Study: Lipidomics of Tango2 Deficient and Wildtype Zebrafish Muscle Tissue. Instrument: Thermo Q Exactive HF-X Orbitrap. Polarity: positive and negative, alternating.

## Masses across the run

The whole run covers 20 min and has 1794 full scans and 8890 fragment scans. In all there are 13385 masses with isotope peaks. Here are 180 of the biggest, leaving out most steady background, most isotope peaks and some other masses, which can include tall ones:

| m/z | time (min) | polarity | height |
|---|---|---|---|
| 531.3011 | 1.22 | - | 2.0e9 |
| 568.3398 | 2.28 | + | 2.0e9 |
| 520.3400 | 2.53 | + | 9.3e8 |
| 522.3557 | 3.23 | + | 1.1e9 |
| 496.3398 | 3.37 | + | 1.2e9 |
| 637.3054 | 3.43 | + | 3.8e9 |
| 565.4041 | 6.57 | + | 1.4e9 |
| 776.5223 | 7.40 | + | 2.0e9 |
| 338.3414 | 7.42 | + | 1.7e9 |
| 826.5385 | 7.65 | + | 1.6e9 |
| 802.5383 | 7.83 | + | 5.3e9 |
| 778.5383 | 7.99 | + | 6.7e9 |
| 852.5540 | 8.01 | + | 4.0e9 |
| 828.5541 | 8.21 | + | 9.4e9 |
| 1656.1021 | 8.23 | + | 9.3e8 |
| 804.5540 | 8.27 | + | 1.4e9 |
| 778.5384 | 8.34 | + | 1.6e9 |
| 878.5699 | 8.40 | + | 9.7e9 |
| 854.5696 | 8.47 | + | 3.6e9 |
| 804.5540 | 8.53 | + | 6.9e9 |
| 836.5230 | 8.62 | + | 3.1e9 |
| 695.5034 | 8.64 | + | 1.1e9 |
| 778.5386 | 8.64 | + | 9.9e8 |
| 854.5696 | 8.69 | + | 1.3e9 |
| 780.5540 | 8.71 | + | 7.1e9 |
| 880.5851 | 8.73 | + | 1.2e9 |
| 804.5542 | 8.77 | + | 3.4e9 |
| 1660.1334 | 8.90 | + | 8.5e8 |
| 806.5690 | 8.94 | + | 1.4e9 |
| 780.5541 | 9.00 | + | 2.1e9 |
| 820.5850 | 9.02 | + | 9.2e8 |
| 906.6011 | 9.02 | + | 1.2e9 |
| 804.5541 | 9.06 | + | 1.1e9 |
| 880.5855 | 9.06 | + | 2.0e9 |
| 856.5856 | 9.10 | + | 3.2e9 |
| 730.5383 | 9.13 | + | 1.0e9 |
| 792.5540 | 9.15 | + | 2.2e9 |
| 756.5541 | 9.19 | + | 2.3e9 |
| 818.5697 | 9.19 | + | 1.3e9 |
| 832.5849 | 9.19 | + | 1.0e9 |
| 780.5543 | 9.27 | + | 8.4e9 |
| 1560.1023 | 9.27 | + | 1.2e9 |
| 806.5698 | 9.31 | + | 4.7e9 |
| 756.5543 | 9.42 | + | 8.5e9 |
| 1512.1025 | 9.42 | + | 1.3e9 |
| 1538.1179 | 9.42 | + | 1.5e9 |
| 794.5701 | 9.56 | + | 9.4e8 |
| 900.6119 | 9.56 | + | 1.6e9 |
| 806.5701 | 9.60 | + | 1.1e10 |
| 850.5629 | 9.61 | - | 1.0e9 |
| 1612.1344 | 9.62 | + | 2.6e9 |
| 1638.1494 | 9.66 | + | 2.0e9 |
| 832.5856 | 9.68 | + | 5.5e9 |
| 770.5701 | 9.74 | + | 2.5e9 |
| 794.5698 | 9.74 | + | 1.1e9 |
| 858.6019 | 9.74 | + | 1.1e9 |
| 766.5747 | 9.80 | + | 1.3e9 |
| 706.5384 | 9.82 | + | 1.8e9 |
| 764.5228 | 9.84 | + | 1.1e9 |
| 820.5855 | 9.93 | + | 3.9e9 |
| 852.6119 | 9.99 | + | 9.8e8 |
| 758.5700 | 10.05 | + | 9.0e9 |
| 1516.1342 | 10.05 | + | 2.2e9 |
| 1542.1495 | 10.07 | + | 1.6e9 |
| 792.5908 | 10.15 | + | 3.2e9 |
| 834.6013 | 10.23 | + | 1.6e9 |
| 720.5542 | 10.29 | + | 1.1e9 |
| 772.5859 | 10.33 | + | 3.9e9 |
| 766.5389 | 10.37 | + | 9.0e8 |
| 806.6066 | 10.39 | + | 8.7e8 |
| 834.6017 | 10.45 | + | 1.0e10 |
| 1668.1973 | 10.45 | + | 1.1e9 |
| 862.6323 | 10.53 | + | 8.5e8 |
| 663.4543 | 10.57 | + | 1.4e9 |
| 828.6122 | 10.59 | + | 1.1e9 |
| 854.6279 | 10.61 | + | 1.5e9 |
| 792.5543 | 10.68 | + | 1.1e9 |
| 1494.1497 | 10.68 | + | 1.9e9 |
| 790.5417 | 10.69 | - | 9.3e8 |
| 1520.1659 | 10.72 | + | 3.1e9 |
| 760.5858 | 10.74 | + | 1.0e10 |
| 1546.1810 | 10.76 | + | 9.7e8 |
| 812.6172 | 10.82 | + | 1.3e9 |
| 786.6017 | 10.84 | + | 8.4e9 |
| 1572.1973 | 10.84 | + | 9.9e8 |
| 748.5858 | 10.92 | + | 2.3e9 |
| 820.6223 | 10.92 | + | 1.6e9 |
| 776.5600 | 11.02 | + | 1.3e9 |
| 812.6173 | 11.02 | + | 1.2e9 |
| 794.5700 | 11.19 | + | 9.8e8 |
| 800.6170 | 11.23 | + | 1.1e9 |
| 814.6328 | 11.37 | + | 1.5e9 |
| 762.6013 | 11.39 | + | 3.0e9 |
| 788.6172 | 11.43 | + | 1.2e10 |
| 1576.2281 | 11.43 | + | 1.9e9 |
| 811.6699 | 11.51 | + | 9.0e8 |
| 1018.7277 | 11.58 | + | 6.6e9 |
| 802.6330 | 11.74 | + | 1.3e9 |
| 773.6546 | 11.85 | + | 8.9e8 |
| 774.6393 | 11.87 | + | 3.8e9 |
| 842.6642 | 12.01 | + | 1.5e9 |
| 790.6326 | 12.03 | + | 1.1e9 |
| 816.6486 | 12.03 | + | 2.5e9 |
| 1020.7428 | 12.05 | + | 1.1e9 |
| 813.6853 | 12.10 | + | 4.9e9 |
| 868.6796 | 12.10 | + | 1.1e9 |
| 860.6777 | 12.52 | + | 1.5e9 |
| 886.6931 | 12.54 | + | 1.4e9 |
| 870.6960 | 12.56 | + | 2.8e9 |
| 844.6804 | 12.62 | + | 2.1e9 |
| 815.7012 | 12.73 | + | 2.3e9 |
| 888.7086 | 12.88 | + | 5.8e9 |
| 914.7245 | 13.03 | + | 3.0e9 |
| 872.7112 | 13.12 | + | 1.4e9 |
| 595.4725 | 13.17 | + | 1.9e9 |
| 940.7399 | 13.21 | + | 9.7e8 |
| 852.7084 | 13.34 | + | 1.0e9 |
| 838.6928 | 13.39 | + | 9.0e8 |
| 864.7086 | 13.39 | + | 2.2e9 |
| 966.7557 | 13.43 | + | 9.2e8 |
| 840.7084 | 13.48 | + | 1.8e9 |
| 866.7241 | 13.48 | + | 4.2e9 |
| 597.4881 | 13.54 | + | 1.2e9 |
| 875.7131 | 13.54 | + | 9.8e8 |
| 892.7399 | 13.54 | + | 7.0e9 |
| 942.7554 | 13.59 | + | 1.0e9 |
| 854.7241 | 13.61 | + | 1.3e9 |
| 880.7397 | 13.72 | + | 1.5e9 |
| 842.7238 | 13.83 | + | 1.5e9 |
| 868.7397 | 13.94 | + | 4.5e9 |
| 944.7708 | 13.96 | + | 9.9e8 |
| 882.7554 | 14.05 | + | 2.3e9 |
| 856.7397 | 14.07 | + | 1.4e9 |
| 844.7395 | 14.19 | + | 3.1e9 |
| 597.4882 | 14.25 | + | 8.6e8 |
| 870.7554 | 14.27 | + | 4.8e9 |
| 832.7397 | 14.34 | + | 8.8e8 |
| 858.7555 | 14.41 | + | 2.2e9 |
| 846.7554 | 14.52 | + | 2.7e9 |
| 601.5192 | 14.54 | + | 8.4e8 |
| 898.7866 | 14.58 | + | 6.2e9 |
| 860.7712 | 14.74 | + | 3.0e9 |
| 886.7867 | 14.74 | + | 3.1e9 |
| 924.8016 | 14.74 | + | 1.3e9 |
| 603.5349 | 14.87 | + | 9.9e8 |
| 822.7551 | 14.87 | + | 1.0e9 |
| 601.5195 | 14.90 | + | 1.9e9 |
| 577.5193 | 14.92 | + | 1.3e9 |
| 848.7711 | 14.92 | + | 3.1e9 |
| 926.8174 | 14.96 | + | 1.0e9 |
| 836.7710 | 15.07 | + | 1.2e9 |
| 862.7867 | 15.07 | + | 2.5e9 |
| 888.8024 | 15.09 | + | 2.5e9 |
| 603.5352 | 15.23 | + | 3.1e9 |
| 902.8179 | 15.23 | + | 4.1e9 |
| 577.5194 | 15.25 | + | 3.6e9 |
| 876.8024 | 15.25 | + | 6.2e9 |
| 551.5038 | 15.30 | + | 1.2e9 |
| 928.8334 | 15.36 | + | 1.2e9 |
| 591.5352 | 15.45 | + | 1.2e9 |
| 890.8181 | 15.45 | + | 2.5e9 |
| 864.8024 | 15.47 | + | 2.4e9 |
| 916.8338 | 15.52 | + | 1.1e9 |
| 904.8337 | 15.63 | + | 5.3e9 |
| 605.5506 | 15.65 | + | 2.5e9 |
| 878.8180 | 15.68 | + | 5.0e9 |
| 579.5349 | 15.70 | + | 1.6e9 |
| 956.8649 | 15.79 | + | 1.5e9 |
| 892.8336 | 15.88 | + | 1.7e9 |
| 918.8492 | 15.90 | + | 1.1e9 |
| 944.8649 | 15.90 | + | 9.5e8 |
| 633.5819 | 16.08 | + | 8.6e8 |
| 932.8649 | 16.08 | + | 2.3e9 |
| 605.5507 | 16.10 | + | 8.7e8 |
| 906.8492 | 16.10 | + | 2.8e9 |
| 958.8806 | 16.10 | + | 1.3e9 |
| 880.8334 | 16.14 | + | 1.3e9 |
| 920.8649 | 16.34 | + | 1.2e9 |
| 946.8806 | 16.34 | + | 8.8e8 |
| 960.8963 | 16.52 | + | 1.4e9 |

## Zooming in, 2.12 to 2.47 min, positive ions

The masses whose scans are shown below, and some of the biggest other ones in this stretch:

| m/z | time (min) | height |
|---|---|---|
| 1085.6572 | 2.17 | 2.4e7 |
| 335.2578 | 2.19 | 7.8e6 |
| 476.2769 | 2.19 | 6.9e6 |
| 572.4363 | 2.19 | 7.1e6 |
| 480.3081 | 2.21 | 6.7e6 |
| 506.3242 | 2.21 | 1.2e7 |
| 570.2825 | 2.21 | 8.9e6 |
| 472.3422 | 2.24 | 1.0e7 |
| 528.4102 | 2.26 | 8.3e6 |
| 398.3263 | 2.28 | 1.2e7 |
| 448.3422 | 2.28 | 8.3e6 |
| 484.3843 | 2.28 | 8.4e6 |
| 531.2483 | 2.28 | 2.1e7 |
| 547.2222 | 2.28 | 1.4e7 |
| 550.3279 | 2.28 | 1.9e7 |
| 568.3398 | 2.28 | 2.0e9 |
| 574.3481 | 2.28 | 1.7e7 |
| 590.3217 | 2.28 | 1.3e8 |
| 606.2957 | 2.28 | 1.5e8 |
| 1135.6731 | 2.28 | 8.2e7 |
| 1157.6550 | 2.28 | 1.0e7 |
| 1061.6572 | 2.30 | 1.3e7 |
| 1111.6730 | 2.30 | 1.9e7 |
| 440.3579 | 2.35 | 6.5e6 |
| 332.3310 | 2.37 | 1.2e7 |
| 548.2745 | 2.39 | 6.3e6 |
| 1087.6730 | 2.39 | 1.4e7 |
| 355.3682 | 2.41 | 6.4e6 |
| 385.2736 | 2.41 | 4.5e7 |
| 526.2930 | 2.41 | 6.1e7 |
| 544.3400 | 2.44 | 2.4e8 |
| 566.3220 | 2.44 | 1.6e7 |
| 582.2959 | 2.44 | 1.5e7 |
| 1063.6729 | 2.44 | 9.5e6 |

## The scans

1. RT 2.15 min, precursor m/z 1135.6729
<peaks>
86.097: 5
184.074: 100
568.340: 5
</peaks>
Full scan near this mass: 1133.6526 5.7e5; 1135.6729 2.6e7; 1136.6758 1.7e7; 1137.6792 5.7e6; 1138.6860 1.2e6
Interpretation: Ion formula probably C60H101N2O14P2+. (p = 0.69).
Peak assignments: 86.097 C5H12N+ | 184.074 C5H15NO4P+

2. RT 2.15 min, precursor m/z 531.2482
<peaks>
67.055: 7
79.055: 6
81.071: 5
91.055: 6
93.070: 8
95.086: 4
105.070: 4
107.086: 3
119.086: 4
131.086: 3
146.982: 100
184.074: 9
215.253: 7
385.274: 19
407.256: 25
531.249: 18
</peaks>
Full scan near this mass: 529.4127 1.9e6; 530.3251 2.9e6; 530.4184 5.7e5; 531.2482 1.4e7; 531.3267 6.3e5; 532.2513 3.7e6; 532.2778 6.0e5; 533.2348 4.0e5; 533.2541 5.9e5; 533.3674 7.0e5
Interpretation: Ion formula probably C27H41NaO7P+. This ion alone may not settle the call. (p = 0.79).
Peak assignments: 67.055 C5H7+ | 79.055 C6H7+ | 81.071 C6H9+ | 91.055 C7H7+ | 93.070 C7H9+ | 95.086 C7H11+ | 119.086 C9H11+ | 146.982 C2H5NaO4P+ | 531.249 C27H41NaO7P+ (precursor)

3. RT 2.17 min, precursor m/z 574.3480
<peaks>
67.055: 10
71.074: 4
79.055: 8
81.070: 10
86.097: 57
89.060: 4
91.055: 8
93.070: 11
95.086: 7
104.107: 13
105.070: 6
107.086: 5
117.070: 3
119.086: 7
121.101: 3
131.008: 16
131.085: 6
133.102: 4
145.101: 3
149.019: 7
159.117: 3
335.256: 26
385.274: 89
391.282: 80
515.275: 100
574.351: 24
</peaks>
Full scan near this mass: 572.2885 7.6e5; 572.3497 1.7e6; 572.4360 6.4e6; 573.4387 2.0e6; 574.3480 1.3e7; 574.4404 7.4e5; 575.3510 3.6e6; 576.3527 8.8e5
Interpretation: Tentatively the lipid LPC 19:1;O (C27H54NO8P, [M+Na]+). (p = 0.53).
Peak assignments: 67.055 C5H7+ | 79.055 C6H7+ | 81.070 C6H9+ | 86.097 C5H12N+ | 91.055 C7H7+ | 93.070 C7H9+ | 95.086 C7H11+ | 104.107 C5H14NO+ | 105.070 C8H9+ | 107.086 C8H11+ | 119.086 C9H11+ | 131.085 C10H11+ | 133.102 C10H13+ | 391.282 C22H40NaO4+ (loss of C5H14NO4P) | 515.275 C24H45NaO8P+ (loss of C3H9N) | 574.351 C27H54NNaO8P+ (precursor)

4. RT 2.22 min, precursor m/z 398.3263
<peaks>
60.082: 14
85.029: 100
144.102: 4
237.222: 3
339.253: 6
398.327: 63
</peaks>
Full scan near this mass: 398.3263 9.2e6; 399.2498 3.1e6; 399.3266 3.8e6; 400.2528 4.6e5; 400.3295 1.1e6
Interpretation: Composition C23H44NO4+; not identified further. (p = 1.00). Class: Fatty Acyls.
Peak assignments: 60.082 C3H10N+ | 85.029 C4H5O2+ | 339.253 C20H35O4+ (loss of C3H9N) | 398.327 C23H44NO4+ (precursor)

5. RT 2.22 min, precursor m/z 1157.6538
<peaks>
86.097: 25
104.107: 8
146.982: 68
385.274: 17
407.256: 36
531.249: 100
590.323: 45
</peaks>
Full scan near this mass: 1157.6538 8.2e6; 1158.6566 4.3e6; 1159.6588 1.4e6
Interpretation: Composition C60H100N2NaO14P2+; not identified further. Some main peaks are unassigned, so the spectrum may be mixed.

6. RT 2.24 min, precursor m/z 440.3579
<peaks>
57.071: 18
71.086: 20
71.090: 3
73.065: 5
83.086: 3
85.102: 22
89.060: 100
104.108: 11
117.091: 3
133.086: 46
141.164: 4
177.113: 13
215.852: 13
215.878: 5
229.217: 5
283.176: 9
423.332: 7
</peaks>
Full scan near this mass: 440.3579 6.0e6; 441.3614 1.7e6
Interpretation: [M+NH4]+ of C22H46O7; a weak lead is CCCCCCCCCCOCCOCCOCCOCCOCCOCCO or something close to it. (p = 0.64). Class: Organooxygen compounds.
Peak assignments: 57.071 C4H9+ | 71.086 C5H11+ | 73.065 C4H9O+ | 85.102 C6H13+ | 89.060 C4H9O2+ | 133.086 C6H13O3+ | 141.164 C10H21+ | 177.113 C8H17O4+ | 229.217 C14H29O2+ | 283.176 C12H27O7+ (loss of C10H23N)

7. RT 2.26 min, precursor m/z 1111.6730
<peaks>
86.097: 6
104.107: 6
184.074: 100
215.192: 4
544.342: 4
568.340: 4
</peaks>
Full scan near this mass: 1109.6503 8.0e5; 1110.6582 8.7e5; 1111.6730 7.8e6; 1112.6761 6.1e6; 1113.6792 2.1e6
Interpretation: Tentatively the lipid LPC 21:5 (C29H50NO7P, [2M+H]+). This ion alone may not settle the call. (p = 0.73).
Peak assignments: 86.097 C5H12N+ | 104.107 C5H14NO+ | 184.074 C5H15NO4P+

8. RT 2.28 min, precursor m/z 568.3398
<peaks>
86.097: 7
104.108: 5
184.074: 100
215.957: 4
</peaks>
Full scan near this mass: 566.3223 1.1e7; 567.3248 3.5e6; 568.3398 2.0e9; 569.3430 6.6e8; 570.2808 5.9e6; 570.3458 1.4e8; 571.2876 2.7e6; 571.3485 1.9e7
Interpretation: lysophosphatidylcholine; LPC 22:6; C30H50NO7P; [M+H]+. Double-bond position and branching are not determined.
Peak assignments: 86.097 C5H12N+ | 104.108 C5H14NO+ | 184.074 C5H15NO4P+

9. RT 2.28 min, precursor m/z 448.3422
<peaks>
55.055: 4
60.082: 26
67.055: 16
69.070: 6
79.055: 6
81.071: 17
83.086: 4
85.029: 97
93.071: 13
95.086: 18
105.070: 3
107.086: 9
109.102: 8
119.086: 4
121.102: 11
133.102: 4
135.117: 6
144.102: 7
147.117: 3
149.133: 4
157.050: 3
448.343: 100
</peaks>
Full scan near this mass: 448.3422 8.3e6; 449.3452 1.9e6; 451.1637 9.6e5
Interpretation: [M+H]+ of CAR 20:4, C27H45NO4; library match, given at the level the spectrum supports. Compound class: acylcarnitine.
Peak assignments: 55.055 C4H7+ | 60.082 C3H10N+ | 67.055 C5H7+ | 69.070 C5H9+ | 79.055 C6H7+ | 81.071 C6H9+ | 83.086 C6H11+ | 85.029 C4H5O2+ | 93.071 C7H9+ | 95.086 C7H11+ | 105.070 C8H9+ | 107.086 C8H11+ | 109.102 C8H13+ | 119.086 C9H11+ | 121.102 C9H13+ | 133.102 C10H13+ | 135.117 C10H15+ | 144.102 C7H14NO2+ | 147.117 C11H15+ | 149.133 C11H17+ | 157.050 C7H9O4+ | 448.343 C27H46NO4+ (precursor)

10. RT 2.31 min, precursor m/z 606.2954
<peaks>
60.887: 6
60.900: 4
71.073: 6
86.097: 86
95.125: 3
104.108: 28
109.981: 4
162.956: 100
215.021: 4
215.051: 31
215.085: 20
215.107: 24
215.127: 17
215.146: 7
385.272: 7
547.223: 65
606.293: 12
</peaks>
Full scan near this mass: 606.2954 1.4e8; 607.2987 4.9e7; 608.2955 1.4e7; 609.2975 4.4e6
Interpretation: Elutes with scan 8, and together they fit one molecule, C30H50NO7P, as [M+H]+ there and [M+K]+ here. Probably LPC 22:6, C30H50NO7P, as [M+K]+. This ion alone may not settle the call. (p = 0.79).
Peak assignments: 86.097 C5H12N+ | 104.108 C5H14NO+ | 162.956 C2H5KO4P+ | 215.107 C14H15O2+ | 547.223 C27H41KO7P+ (loss of C3H9N) | 606.293 C30H50KNO7P+ (precursor)

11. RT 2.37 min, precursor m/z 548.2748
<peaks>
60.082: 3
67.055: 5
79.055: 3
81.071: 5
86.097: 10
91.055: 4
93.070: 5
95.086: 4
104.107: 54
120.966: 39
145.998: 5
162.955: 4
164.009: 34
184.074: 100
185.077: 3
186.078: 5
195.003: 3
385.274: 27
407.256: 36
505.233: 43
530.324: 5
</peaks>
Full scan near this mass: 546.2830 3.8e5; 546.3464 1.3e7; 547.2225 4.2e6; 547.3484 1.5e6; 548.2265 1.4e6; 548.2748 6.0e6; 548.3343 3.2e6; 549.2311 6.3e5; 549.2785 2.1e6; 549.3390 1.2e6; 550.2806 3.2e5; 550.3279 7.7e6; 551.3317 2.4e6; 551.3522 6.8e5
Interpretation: Composition C27H44NNaO7P+; not identified further. (p = 0.97). Class: Glycerophospholipids.
Peak assignments: 67.055 C5H7+ | 81.071 C6H9+ | 86.097 C5H12N+ | 93.070 C7H9+ | 104.107 C5H14NO+ | 145.998 C2H6NNaO3P+ | 164.009 C2H8NNaO4P+ | 505.233 C25H39NaO7P+ (loss of C2H5N)

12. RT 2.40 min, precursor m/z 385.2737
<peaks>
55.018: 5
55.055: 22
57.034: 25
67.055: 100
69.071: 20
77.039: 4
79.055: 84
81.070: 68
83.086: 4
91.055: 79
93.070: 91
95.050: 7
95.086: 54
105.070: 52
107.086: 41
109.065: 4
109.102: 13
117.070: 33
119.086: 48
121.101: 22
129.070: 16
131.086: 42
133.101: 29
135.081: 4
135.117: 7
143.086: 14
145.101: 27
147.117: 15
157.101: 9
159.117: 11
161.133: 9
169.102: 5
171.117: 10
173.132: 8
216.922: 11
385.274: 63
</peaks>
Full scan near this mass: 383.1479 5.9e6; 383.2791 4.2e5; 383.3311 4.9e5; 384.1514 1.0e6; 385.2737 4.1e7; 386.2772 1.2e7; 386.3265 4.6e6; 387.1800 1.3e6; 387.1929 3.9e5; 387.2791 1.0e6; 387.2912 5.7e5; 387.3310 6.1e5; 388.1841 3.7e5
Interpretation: Composition C25H37O3+; not identified further. (p = 0.99).
Peak assignments: 55.018 C3H3O+ | 55.055 C4H7+ | 57.034 C3H5O+ | 67.055 C5H7+ | 69.071 C5H9+ | 77.039 C6H5+ | 79.055 C6H7+ | 81.070 C6H9+ | 83.086 C6H11+ | 91.055 C7H7+ | 93.070 C7H9+ | 95.050 C6H7O+ | 95.086 C7H11+ | 105.070 C8H9+ | 107.086 C8H11+ | 109.065 C7H9O+ | 109.102 C8H13+ | 117.070 C9H9+ | 119.086 C9H11+ | 121.101 C9H13+ | 129.070 C10H9+ | 131.086 C10H11+ | 133.101 C10H13+ | 135.081 C9H11O+ | 135.117 C10H15+ | 143.086 C11H11+ | 145.101 C11H13+ | 147.117 C11H15+ | 157.101 C12H13+ | 159.117 C12H15+ | 161.133 C12H17+ | 169.102 C13H13+ | 171.117 C13H15+ | 173.132 C13H17+ | 385.274 C25H37O3+ (precursor)

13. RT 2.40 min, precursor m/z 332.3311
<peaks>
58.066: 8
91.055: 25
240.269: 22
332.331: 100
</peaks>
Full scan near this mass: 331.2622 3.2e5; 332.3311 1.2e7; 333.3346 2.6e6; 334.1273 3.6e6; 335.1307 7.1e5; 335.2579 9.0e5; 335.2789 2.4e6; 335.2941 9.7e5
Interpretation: [M]+ of C23H42N: Benzyl-dimethyl-tetradecylammonium, CCCCCCCCCCCCCC[N+](C)(C)Cc1ccccc1, or an isomer much like it. (p = 0.97). Class: Benzene and substituted derivatives.
Peak assignments: 58.066 C3H8N+ | 91.055 C7H7+ | 240.269 C16H34N+ (loss of C7H8) | 332.331 C23H42N+ (precursor)

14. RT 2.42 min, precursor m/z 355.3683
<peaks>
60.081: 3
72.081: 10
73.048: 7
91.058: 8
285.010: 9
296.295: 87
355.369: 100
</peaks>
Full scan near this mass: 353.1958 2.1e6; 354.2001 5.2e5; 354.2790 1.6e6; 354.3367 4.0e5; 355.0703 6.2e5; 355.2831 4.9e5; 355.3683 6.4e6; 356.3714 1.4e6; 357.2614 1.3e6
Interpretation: Ion C22H47N2O+, likely [M]+ of C22H47N2O; structure open. (p = 0.73).
Peak assignments: 72.081 C4H10N+ | 296.295 C19H38NO+ (loss of C3H9N) | 355.369 C22H47N2O+ (precursor)

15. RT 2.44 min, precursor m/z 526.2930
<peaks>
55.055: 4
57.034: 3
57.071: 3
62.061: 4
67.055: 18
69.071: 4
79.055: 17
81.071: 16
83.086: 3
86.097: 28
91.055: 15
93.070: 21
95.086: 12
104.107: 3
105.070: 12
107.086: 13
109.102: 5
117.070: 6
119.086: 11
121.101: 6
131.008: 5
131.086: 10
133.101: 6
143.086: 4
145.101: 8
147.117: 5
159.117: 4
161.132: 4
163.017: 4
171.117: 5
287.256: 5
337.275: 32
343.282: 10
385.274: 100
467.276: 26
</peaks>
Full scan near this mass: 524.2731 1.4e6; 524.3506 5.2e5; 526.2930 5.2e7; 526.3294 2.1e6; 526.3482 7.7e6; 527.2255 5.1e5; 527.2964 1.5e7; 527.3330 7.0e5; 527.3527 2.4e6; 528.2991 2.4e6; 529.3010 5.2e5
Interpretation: Lipid: LPE 22:6 (C27H44NO7P, [M+H]+).
Peak assignments: 62.061 C2H8NO+ | 67.055 C5H7+ | 79.055 C6H7+ | 81.071 C6H9+ | 91.055 C7H7+ | 93.070 C7H9+ | 95.086 C7H11+ | 105.070 C8H9+ | 107.086 C8H11+ | 109.102 C8H13+ | 117.070 C9H9+ | 119.086 C9H11+ | 121.101 C9H13+ | 131.086 C10H11+ | 133.101 C10H13+ | 145.101 C11H13+ | 147.117 C11H15+ | 161.132 C12H17+ | 171.117 C13H15+ | 337.275 C21H37O3+ (loss of C6H8NO4P) | 385.274 C25H37O3+ (loss of C2H8NO4P)

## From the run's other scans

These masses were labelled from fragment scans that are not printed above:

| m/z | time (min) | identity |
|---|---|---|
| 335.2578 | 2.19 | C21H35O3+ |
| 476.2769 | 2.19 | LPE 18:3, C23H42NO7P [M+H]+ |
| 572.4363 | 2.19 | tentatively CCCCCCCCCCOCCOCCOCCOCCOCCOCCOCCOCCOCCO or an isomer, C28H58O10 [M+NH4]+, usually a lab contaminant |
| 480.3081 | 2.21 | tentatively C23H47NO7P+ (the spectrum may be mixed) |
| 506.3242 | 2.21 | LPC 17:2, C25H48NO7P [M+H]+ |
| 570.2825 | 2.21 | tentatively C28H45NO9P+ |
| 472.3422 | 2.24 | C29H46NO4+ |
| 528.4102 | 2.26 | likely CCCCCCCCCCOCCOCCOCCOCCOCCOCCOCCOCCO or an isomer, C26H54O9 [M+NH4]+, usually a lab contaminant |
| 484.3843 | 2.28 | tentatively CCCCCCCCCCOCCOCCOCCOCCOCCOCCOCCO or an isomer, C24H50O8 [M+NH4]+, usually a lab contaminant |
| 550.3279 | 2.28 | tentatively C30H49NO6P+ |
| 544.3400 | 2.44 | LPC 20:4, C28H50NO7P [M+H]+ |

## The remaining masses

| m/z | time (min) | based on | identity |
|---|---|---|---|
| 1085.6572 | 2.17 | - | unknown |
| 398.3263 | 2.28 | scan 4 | C23H44NO4+ |
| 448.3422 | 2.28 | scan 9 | putatively CAR 20:4, C27H45NO4 [M+H]+ |
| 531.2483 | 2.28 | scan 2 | tentatively C27H41NaO7P+ |
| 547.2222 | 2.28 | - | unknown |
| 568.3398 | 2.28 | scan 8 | LPC 22:6, C30H50NO7P [M+H]+ |
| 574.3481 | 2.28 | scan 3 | tentatively LPC 19:1;O, C27H54NO8P [M+Na]+ |
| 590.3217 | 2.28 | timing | probably [M+Na]+ of the molecule that gives 568.3398 (LPC 22:6) |
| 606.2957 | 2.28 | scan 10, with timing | probably [M+K]+ of the molecule that gives 568.3398 (LPC 22:6) |
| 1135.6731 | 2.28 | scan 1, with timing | probably [2M+H]+ of the molecule that gives 568.3398 (LPC 22:6) |
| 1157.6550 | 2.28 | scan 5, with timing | probably [2M+Na]+ of the molecule that gives 568.3398 (LPC 22:6) |
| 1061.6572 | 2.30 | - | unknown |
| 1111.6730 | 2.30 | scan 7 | tentatively LPC 21:5, C29H50NO7P [2M+H]+ |
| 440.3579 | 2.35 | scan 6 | tentatively CCCCCCCCCCOCCOCCOCCOCCOCCOCCO or an isomer, C22H46O7 [M+NH4]+, usually a lab contaminant |
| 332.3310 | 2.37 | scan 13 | Benzyl-dimethyl-tetradecylammonium or an isomer, C23H42N [M]+, usually a lab contaminant |
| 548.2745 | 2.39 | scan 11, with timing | probably [M+Na]+ of the molecule that gives 526.2930 (LPE 22:6) |
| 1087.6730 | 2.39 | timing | probably [2M+H]+ of the molecule that gives 544.3400 (LPC 20:4) |
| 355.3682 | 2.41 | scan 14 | probably C22H47N2O [M]+ |
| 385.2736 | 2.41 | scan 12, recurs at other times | C25H37O3+ (perhaps background, or a peak's tail) |
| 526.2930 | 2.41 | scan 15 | LPE 22:6, C27H44NO7P [M+H]+ |
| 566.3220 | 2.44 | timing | probably [M+Na]+ of the molecule that gives 544.3400 (LPC 20:4) |
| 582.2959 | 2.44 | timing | probably [M+K]+ of the molecule that gives 544.3400 (LPC 20:4) |
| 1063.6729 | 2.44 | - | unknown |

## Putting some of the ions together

- At 2.28 min, 5 masses probably come from one molecule, LPC 22:6 (C30H50NO7P): 568.3398 [M+H]+, 590.3217 [M+Na]+, 606.2957 [M+K]+, 1135.6731 [2M+H]+ and 1157.6550 [2M+Na]+.
- At 2.41 min, 2 masses probably come from one molecule, LPE 22:6 (C27H44NO7P): 526.2930 [M+H]+ and 548.2745 [M+Na]+.
- At 2.44 min, 4 masses probably come from one molecule, LPC 20:4 (C28H50NO7P): 544.3400 [M+H]+, 566.3220 [M+Na]+, 582.2959 [M+K]+ and 1087.6730 [2M+H]+.